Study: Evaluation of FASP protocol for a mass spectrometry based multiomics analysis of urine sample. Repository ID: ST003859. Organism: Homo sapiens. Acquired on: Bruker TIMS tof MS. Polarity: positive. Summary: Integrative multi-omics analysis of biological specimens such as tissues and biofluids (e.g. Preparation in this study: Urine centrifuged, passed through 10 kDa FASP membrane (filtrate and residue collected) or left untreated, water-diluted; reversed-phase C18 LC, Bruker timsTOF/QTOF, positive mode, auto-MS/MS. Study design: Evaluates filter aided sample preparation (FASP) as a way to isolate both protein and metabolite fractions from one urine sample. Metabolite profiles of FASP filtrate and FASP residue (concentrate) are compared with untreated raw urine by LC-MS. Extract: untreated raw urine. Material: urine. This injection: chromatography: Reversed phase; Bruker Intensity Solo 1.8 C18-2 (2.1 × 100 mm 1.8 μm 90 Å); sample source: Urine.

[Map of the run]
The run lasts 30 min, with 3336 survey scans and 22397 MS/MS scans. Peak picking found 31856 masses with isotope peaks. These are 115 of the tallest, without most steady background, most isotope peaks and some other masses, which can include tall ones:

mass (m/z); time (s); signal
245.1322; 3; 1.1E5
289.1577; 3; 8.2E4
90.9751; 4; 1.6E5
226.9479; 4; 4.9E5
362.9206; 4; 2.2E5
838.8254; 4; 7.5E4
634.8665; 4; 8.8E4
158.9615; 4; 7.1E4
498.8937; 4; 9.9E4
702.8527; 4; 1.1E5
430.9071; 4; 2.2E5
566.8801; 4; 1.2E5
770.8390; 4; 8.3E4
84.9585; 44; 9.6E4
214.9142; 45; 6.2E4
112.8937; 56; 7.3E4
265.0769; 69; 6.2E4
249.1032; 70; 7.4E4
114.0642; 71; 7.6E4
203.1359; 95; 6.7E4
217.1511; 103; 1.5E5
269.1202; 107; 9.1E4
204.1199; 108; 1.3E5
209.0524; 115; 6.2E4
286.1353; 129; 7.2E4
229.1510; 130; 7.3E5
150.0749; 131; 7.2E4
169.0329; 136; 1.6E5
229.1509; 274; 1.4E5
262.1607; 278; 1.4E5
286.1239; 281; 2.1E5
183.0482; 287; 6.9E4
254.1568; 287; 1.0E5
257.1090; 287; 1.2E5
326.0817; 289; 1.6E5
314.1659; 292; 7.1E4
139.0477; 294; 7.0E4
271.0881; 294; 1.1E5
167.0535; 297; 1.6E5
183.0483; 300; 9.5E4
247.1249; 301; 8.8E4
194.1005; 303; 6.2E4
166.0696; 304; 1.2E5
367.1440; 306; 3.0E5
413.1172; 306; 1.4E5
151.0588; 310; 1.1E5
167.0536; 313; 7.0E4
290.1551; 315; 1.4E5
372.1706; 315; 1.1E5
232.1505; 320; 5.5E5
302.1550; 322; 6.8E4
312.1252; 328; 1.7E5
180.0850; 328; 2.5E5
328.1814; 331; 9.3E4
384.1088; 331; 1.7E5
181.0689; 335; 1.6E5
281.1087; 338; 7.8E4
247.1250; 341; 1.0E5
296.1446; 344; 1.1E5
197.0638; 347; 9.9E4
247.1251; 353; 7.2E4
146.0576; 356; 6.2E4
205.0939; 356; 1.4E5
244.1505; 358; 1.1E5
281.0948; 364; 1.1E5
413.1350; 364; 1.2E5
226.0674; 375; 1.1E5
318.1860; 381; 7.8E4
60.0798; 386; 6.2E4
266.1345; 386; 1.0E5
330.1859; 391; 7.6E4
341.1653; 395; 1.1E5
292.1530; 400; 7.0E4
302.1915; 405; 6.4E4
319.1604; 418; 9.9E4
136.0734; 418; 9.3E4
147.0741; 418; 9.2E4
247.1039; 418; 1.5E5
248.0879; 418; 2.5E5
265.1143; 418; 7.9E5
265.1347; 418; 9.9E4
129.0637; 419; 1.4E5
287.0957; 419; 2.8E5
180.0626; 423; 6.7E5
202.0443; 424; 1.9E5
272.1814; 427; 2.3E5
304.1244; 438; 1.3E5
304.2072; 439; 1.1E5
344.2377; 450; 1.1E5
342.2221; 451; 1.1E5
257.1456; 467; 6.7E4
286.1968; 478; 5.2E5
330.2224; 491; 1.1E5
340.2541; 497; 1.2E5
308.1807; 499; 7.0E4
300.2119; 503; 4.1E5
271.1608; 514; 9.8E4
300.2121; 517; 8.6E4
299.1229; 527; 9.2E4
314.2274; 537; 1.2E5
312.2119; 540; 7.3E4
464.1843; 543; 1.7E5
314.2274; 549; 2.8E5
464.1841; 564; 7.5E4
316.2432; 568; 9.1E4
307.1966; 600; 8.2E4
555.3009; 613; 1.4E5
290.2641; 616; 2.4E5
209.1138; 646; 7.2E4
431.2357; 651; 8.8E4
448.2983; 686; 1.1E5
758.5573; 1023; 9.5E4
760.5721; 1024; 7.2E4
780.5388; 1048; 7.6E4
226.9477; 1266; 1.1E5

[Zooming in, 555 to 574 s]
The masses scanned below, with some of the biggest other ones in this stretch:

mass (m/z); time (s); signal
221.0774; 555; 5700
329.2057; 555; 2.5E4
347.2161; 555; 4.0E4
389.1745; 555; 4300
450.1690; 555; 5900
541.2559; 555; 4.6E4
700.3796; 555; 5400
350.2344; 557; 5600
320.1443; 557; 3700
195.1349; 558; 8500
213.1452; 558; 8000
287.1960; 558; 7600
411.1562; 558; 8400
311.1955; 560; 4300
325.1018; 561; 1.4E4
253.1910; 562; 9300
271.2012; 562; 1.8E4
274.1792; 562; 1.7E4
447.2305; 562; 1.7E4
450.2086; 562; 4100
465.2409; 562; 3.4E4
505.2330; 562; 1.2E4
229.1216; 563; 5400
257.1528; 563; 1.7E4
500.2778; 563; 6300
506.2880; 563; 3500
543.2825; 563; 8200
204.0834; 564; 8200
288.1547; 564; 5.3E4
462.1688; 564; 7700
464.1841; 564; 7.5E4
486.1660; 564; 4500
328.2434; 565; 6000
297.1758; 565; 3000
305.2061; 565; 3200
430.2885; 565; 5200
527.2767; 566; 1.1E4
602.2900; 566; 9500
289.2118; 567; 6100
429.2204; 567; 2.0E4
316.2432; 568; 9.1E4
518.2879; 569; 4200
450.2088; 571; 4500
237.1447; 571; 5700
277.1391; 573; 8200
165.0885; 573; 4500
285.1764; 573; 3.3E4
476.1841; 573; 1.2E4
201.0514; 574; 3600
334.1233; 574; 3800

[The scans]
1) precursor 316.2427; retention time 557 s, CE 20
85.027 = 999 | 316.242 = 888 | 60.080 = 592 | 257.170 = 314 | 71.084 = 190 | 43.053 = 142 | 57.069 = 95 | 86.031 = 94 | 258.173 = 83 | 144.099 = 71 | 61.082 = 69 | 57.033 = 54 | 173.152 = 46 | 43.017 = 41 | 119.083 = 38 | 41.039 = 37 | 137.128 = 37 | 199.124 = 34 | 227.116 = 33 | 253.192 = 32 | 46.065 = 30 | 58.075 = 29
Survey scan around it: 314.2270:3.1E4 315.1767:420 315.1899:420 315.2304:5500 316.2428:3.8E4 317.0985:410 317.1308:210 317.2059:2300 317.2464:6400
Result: Candidate ion formulas, none certain: C17H34NO4+, score 0.38. Mass differences fit C3H9N to 257.170. Low-mass fragments fit 71.084 C5H11+, 60.080 C3H10N+, 57.069 C4H9+, 57.033 C3H5O+, 43.053 C3H7+.

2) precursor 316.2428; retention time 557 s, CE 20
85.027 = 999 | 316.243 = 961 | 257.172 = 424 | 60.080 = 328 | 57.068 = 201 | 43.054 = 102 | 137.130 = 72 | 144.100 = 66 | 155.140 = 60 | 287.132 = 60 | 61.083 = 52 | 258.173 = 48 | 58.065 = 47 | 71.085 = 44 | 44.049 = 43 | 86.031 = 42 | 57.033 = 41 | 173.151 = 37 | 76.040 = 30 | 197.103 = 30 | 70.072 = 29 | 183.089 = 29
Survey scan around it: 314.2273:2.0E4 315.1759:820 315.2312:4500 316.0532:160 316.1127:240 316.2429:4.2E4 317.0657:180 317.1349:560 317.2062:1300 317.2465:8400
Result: Ion formula C17H34NO4+; adduct and structure open.
Peaks: 43.054 = C3H7+ | 44.049 = C2H6N+ | 57.033 = C3H5O+ | 57.068 = C4H9+ | 58.065 = C3H8N+ | 60.080 = C3H10N+ | 71.085 = C5H11+ | 85.027 = C4H5O2+ | 144.100 = C7H14NO2+ (loss of C10H20O2) | 257.172 = C14H25O4+ (loss of C3H9N) | 316.243 = precursor

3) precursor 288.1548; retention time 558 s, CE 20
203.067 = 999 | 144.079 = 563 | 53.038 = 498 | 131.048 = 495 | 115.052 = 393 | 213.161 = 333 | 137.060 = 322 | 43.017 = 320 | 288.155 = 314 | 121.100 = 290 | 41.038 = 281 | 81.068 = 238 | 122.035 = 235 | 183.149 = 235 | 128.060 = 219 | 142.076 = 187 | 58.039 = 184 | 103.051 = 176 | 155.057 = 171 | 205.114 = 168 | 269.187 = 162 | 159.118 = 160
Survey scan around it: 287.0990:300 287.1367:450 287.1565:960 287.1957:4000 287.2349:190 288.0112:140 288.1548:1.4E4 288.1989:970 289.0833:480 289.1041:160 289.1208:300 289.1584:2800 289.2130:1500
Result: Ion formula C17H22NO3+; adduct and structure open. A better scan would help confirm this.
Peaks: 41.038 = C3H5+ | 43.017 = C2H3O+ | 53.038 = C4H5+ | 81.068 = C6H9+ | 121.100 = C9H13+ (loss of C8H9NO3) | 131.048 = C9H7O+ (loss of C8H15NO2) | 137.060 = C8H9O2+ (loss of C9H13NO) | 144.079 = C10H10N+ (loss of C7H12O3) | 159.118 = C12H15+ (loss of C5H7NO3) | 213.161 = C16H21+ (loss of CHNO3) | 288.155 = precursor

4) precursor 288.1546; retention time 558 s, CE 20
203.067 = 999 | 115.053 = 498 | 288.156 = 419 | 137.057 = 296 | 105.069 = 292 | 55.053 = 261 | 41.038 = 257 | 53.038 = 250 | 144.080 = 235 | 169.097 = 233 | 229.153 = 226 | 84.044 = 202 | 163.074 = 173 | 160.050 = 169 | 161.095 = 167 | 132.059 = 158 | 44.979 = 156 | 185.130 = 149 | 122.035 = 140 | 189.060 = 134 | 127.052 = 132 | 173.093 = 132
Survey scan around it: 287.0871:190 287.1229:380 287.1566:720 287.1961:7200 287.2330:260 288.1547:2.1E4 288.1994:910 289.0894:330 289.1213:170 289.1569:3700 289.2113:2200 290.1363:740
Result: Ion formula C17H22NO3+; adduct and structure open. A better scan would help confirm this.
Peaks: 41.038 = C3H5+ | 53.038 = C4H5+ | 55.053 = C4H7+ | 84.044 = C4H6NO+ | 105.069 = C8H9+ (loss of C9H13NO3) | 115.053 = C9H7+ (loss of C8H15NO3) | 127.052 = C10H7+ (loss of C7H15NO3) | 137.057 = C8H9O2+ (loss of C9H13NO) | 144.080 = C10H10N+ (loss of C7H12O3) | 161.095 = C11H13O+ (loss of C6H9NO2) | 163.074 = C10H11O2+ (loss of C7H11NO) | 173.093 = C12H13O+ (loss of C5H9NO2) | 185.130 = C14H17+ (loss of C3H5NO3) | 288.156 = precursor

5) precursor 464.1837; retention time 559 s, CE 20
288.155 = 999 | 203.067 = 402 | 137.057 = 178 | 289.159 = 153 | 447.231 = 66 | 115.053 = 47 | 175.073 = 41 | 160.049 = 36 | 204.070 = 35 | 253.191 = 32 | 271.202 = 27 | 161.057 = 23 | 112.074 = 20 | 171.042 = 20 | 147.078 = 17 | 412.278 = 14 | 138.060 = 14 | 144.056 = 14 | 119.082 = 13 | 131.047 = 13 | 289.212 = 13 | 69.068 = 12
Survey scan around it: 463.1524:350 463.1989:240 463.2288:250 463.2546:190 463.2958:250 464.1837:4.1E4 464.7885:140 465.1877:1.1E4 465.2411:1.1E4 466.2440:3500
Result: Ion formula C23H30NO9+; adduct and structure open. Likely class: Organooxygen compounds.
Peaks: 115.053 = C9H7+ | 137.057 = C8H9O2+ | 175.073 = C11H11O2+ | 203.067 = C12H11O3+

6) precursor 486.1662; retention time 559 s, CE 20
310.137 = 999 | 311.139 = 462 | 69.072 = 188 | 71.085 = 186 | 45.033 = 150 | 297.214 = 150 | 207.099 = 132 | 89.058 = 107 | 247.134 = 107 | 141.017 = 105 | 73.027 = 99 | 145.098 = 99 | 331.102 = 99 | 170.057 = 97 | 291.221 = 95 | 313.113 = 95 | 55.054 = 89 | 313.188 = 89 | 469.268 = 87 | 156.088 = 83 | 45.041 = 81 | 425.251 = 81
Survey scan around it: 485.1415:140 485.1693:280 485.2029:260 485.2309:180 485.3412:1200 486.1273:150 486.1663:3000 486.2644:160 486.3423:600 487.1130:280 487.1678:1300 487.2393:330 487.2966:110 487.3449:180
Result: C23H29NNaO9+; most likely C23H29NO9 as [M+Na]+. No structure assigned. Another ion of the same compound would help confirm this.
Peaks: 45.033 = C2H5O+ | 55.054 = C4H7+ | 71.085 = C5H11+ | 73.027 = C3H5O2+ | 89.058 = C4H9O2+ | 170.057 = C9H9NNaO+ | 331.102 = C14H19O9+ (loss of C9H10NNa)

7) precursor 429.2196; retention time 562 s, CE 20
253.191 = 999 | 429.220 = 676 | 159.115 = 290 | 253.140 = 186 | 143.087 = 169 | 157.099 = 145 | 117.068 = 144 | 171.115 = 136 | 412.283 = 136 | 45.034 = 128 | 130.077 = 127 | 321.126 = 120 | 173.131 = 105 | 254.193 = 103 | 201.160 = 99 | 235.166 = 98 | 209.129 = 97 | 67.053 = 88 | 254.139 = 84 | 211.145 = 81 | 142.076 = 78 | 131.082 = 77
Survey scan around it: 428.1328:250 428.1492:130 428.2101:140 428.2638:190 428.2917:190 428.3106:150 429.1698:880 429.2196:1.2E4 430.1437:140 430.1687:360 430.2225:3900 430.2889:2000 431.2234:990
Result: Ion formula probably C25H33O6+. A better scan would help confirm this.

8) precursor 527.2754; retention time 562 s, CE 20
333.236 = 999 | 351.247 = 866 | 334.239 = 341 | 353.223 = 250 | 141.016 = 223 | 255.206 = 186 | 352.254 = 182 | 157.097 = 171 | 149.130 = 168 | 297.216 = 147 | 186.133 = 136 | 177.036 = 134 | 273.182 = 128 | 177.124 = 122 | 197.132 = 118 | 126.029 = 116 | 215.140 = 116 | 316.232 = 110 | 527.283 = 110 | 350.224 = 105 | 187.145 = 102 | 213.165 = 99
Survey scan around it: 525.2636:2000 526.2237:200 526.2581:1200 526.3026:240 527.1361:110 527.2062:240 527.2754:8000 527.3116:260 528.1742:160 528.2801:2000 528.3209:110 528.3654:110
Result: Ion formula probably C27H43O10+. A better scan would help confirm this. Some main peaks are unassigned, so the spectrum may be mixed.

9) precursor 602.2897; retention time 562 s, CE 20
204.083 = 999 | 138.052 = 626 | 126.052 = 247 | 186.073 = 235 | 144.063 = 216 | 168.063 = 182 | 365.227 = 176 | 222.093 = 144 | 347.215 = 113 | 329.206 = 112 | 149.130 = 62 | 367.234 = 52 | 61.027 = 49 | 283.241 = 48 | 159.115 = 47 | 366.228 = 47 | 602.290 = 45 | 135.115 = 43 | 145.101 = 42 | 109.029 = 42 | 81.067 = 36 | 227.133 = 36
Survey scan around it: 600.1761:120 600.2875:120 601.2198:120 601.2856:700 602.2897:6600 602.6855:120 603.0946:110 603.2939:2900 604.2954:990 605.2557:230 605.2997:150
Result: Ion formula probably C29H48NO10S+.
Peaks: 61.027 = C2H5O2+ | 109.029 = C6H5O2+ | 135.115 = C10H15+ | 144.063 = C6H10NO3+ | 145.101 = C11H13+ | 159.115 = C12H15+ | 168.063 = C8H10NO3+ | 204.083 = C12H14NS+ | 329.206 = C21H29O3+ | 365.227 = C21H33O5+ | 602.290 = precursor

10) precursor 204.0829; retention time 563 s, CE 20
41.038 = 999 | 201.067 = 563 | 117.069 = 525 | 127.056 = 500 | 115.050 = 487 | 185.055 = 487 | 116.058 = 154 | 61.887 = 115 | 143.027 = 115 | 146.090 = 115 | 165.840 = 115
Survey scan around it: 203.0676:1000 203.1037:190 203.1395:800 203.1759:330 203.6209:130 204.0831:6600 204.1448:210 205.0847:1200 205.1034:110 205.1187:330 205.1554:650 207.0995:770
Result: Low-mass fragments fit 146.090 C5H12N3O2+, 41.038 C3H5+.

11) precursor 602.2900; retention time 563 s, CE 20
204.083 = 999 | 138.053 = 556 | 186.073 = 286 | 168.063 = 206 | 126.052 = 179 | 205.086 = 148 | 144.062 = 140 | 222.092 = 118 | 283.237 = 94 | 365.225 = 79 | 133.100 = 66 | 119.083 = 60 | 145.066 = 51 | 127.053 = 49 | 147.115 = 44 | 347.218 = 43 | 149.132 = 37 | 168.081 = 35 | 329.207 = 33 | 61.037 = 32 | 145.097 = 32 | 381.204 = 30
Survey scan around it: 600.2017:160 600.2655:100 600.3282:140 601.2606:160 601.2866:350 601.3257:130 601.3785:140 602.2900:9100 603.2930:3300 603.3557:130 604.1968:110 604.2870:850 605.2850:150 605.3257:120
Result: Ion formula probably C29H48NO10S+.
Peaks: 119.083 = C9H11+ | 133.100 = C10H13+ | 138.053 = C7H8NO2+ | 147.115 = C11H15+ | 168.063 = C8H10NO3+ | 186.073 = C8H12NO4+ | 347.218 = C21H31O4+

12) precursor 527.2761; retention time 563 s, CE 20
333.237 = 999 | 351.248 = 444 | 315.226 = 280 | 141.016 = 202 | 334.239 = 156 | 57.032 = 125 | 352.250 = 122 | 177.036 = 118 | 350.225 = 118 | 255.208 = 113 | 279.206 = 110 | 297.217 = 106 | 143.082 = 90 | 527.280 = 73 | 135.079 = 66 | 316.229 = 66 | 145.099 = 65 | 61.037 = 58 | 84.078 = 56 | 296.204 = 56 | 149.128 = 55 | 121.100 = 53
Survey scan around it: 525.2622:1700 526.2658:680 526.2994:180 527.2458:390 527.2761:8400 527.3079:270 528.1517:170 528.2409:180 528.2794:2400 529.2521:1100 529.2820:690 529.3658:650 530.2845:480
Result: C27H43O10+; most likely C27H42O10 as [M+H]+. No structure assigned. A better scan would help confirm this.
Peaks: 57.032 = C3H5O+ | 121.100 = C9H13+ | 135.079 = C9H11O+ | 141.016 = C6H5O4+ | 145.099 = C11H13+ | 255.208 = C19H27+ | 279.206 = C21H27+ | 297.217 = C21H29O+ | 333.237 = C21H33O3+ (loss of C6H10O7) | 351.248 = C21H35O4+ (loss of C6H8O6) | 527.280 = precursor
Candidates for C27H42O10 [M+H]+, with the chance of each: CC12CC(=O)C3C(CCC4CC(OC5OC(C(=O)O)C(O)C(O)C5O)CCC43C)C1CCC2C(O)CO: 0.15 | none of these: 0.85

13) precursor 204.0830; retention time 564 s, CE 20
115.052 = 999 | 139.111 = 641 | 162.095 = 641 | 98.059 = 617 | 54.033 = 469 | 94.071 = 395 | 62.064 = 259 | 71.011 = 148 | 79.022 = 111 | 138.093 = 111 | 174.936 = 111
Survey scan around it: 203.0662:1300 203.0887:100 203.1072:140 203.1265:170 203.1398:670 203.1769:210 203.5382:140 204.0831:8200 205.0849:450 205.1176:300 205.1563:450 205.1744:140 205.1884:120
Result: Low-mass fragments fit 71.011 C3H3O2+, 54.033 C3H4N+.

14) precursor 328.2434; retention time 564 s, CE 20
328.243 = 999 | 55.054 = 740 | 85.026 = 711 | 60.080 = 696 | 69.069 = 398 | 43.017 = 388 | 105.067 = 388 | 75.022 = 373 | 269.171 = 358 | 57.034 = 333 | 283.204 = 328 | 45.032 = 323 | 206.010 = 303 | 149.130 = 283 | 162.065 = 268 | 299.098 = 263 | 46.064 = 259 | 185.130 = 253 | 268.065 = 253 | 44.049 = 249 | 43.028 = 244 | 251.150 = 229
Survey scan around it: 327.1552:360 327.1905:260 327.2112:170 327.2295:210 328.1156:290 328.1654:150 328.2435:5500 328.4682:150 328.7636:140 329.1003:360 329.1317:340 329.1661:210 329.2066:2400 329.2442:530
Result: Ion formula probably C18H34NO4+. A better scan would help confirm this.

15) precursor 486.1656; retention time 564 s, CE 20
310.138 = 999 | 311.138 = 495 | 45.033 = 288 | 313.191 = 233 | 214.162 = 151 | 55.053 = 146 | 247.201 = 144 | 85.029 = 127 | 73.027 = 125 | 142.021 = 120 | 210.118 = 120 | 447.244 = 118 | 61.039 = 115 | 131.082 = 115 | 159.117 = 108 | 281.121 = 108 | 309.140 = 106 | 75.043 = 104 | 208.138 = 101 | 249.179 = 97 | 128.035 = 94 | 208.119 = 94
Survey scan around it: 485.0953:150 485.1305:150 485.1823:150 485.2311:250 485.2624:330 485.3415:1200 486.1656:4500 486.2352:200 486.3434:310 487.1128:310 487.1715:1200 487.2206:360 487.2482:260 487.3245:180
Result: Mass differences fit C6H8O6 to 310.138. Low-mass fragments fit 85.029 C4H5O2+, 75.043 C3H7O2+, 73.027 C3H5O2+, 55.053 C4H7+, 45.033 C2H5O+.

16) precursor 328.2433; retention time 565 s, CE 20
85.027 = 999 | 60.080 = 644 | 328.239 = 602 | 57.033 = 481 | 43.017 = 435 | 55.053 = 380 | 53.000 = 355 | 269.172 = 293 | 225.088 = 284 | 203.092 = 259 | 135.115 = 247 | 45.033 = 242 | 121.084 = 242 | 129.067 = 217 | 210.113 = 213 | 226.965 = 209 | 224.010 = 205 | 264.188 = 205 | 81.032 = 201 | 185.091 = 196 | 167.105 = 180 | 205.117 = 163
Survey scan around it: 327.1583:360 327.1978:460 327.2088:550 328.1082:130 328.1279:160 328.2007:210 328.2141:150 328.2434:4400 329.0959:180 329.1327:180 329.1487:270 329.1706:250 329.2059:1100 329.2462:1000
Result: Candidate ion formulas, none certain: C18H34NO4+, score 0.37. Mass differences fit C3H9N to 269.172. Low-mass fragments fit 121.084 C5H13O3+, 60.080 C3H10N+, 57.033 C3H5O+, 55.053 C4H7+, 45.033 C2H5O+, 43.017 C2H3O+.

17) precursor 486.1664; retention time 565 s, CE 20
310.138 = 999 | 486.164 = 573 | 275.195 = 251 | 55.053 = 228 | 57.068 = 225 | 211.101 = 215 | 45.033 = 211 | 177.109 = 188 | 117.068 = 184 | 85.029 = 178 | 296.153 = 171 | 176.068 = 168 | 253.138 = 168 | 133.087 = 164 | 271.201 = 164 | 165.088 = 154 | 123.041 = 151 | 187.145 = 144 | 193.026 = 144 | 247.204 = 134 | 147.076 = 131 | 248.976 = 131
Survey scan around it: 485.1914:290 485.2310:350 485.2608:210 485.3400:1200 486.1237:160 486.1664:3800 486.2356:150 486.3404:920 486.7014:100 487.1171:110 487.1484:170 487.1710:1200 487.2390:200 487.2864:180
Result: Mass differences fit C6H8O6 to 310.138. Low-mass fragments fit 85.029 C4H5O2+, 57.068 C4H9+, 55.053 C4H7+, 45.033 C2H5O+.

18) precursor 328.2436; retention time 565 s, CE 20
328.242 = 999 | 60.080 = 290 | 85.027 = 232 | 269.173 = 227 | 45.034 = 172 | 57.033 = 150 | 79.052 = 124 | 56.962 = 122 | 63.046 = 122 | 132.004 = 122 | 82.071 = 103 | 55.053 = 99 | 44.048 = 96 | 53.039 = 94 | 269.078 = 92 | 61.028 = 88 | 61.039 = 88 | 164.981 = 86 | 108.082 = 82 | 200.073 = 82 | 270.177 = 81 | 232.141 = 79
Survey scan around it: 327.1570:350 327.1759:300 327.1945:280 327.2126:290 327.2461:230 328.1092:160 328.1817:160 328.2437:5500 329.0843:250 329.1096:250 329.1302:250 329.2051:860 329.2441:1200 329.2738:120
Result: Candidate ion formulas, none certain: C18H34NO4+, score 0.13. Mass differences fit C3H9N to 269.173. Low-mass fragments fit 108.082 C7H10N+, 61.028 C2H5O2+, 60.080 C3H10N+, 57.033 C3H5O+, 55.053 C4H7+, 53.039 C4H5+, 45.034 C2H5O+, 44.048 C2H6N+.

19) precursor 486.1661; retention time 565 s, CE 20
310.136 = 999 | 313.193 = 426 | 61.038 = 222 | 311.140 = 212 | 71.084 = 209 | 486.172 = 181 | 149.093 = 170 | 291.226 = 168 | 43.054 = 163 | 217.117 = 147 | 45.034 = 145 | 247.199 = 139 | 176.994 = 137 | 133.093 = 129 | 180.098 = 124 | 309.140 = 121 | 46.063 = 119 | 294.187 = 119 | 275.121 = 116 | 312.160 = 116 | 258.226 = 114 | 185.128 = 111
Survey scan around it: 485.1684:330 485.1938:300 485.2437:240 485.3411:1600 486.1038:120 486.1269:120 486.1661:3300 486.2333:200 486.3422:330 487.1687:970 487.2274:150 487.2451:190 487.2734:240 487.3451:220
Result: Mass differences fit C6H8O6 to 310.136. Low-mass fragments fit 71.084 C5H11+, 46.063 C2H8N+, 45.034 C2H5O+, 43.054 C3H7+.

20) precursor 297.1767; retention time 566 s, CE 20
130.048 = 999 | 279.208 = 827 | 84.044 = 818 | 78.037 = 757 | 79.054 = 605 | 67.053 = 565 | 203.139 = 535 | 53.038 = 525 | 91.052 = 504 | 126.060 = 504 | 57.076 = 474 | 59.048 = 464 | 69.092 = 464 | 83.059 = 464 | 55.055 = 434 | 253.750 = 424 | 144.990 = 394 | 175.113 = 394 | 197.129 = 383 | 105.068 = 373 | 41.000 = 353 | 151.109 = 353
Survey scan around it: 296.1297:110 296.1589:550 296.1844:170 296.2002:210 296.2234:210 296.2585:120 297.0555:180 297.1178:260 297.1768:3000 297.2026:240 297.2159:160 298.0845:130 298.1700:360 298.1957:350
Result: Low-mass fragments fit 59.048 C3H7O+, 55.055 C4H7+, 41.000 C2HO+.

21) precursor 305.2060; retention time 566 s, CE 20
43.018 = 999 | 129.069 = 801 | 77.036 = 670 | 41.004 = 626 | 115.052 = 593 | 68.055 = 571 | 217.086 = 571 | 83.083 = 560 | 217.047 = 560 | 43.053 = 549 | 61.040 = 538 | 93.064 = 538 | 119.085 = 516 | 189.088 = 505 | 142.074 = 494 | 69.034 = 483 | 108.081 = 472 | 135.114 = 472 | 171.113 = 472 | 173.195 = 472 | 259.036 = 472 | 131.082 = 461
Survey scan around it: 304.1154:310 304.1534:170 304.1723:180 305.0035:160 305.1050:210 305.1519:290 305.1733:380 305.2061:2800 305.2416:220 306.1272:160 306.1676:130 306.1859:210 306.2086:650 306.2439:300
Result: Ion formula probably C19H29O3+. A better scan would help confirm this. Some main peaks are unassigned, so the spectrum may be mixed.

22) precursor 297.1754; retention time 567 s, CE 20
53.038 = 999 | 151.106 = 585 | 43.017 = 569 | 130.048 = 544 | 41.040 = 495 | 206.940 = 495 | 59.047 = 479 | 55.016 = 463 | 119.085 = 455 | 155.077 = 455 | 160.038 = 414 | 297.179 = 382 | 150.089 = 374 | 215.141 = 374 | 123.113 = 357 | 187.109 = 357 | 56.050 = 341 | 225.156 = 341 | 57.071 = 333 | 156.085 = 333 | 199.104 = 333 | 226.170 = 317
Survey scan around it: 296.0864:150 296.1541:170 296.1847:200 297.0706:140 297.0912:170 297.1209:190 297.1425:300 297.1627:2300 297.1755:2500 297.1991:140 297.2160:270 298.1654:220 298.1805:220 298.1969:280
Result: Low-mass fragments fit 57.071 C4H9+, 56.050 C3H6N+, 55.016 C3H3O+, 43.017 C2H3O+, 41.040 C3H5+. The spectrum may be mixed.

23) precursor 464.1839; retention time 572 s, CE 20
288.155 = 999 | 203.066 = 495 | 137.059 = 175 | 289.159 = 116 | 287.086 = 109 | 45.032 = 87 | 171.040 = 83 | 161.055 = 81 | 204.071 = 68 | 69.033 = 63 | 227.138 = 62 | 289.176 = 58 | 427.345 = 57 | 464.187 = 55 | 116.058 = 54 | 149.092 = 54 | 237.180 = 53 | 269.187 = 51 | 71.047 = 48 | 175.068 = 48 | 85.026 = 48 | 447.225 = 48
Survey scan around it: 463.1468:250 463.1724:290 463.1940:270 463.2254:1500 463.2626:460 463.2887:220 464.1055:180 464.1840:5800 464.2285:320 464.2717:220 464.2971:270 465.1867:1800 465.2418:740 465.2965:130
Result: This mass peaks at the same time as that of scan 6, and the two masses fit one molecule, C23H29NO9, as [M+Na]+ there and [M+H]+ here. The ion is then C23H30NO9+.
Peaks: 45.032 = C2H5O+ | 69.033 = C4H5O+ | 71.047 = C4H7O+ | 85.026 = C4H5O2+ | 137.059 = C8H9O2+ | 269.187 = C19H25O+ (loss of C4H5NO8) | 289.176 = C18H25O3+ (loss of C5H5NO6) | 464.187 = precursor

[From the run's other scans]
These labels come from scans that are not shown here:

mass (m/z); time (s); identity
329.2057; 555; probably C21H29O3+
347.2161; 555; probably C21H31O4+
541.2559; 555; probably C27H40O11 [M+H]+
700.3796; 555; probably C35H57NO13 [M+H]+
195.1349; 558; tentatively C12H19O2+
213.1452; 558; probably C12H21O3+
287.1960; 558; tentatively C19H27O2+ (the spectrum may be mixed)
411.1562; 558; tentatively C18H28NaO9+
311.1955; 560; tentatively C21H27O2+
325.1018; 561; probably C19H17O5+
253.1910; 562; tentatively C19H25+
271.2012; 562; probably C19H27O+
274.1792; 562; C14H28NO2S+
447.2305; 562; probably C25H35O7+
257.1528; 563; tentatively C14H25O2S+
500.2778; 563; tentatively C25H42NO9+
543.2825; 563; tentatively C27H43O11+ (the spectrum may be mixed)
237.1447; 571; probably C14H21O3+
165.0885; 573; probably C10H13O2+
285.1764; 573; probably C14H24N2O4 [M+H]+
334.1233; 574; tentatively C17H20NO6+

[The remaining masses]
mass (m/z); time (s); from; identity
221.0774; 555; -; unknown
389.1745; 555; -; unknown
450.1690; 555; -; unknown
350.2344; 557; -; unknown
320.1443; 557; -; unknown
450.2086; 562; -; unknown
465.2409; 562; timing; probably [M+H-H2O]+ of the molecule that gives 500.2778 (tentatively C25H38O9)
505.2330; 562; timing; probably [M+Na]+ of the molecule that gives 500.2778 (tentatively C25H38O9)
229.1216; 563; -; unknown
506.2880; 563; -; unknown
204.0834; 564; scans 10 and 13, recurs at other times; unknown (perhaps background, or a peak's tail)
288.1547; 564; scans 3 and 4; probably C17H22NO3+
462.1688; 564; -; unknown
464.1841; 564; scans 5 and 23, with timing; probably [M+H]+ of the molecule that gives 486.1660 (C23H29NO9)
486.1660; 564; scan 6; probably C23H29NO9 [M+Na]+
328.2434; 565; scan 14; tentatively C18H34NO4+
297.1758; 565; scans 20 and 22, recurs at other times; unknown (perhaps background, or a peak's tail)
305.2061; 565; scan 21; tentatively C19H29O3+ (the spectrum may be mixed)
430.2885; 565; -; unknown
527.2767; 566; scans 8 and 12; probably C27H42O10 [M+H]+
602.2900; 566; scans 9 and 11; tentatively C29H48NO10S+
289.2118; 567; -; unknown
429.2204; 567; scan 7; tentatively C25H33O6+
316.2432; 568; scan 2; C17H34NO4+
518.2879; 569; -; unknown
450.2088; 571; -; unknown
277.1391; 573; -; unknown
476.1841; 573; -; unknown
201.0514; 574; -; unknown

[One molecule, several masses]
- At 563 s, 3 masses probably come from one molecule, C25H38O9: 500.2778 [M+NH4]+, 505.2330 [M+Na]+ and 465.2409 [M+H-H2O]+.
- At 564 s, 2 masses probably come from one molecule, C23H29NO9: 486.1660 [M+Na]+ and 464.1841 [M+H]+.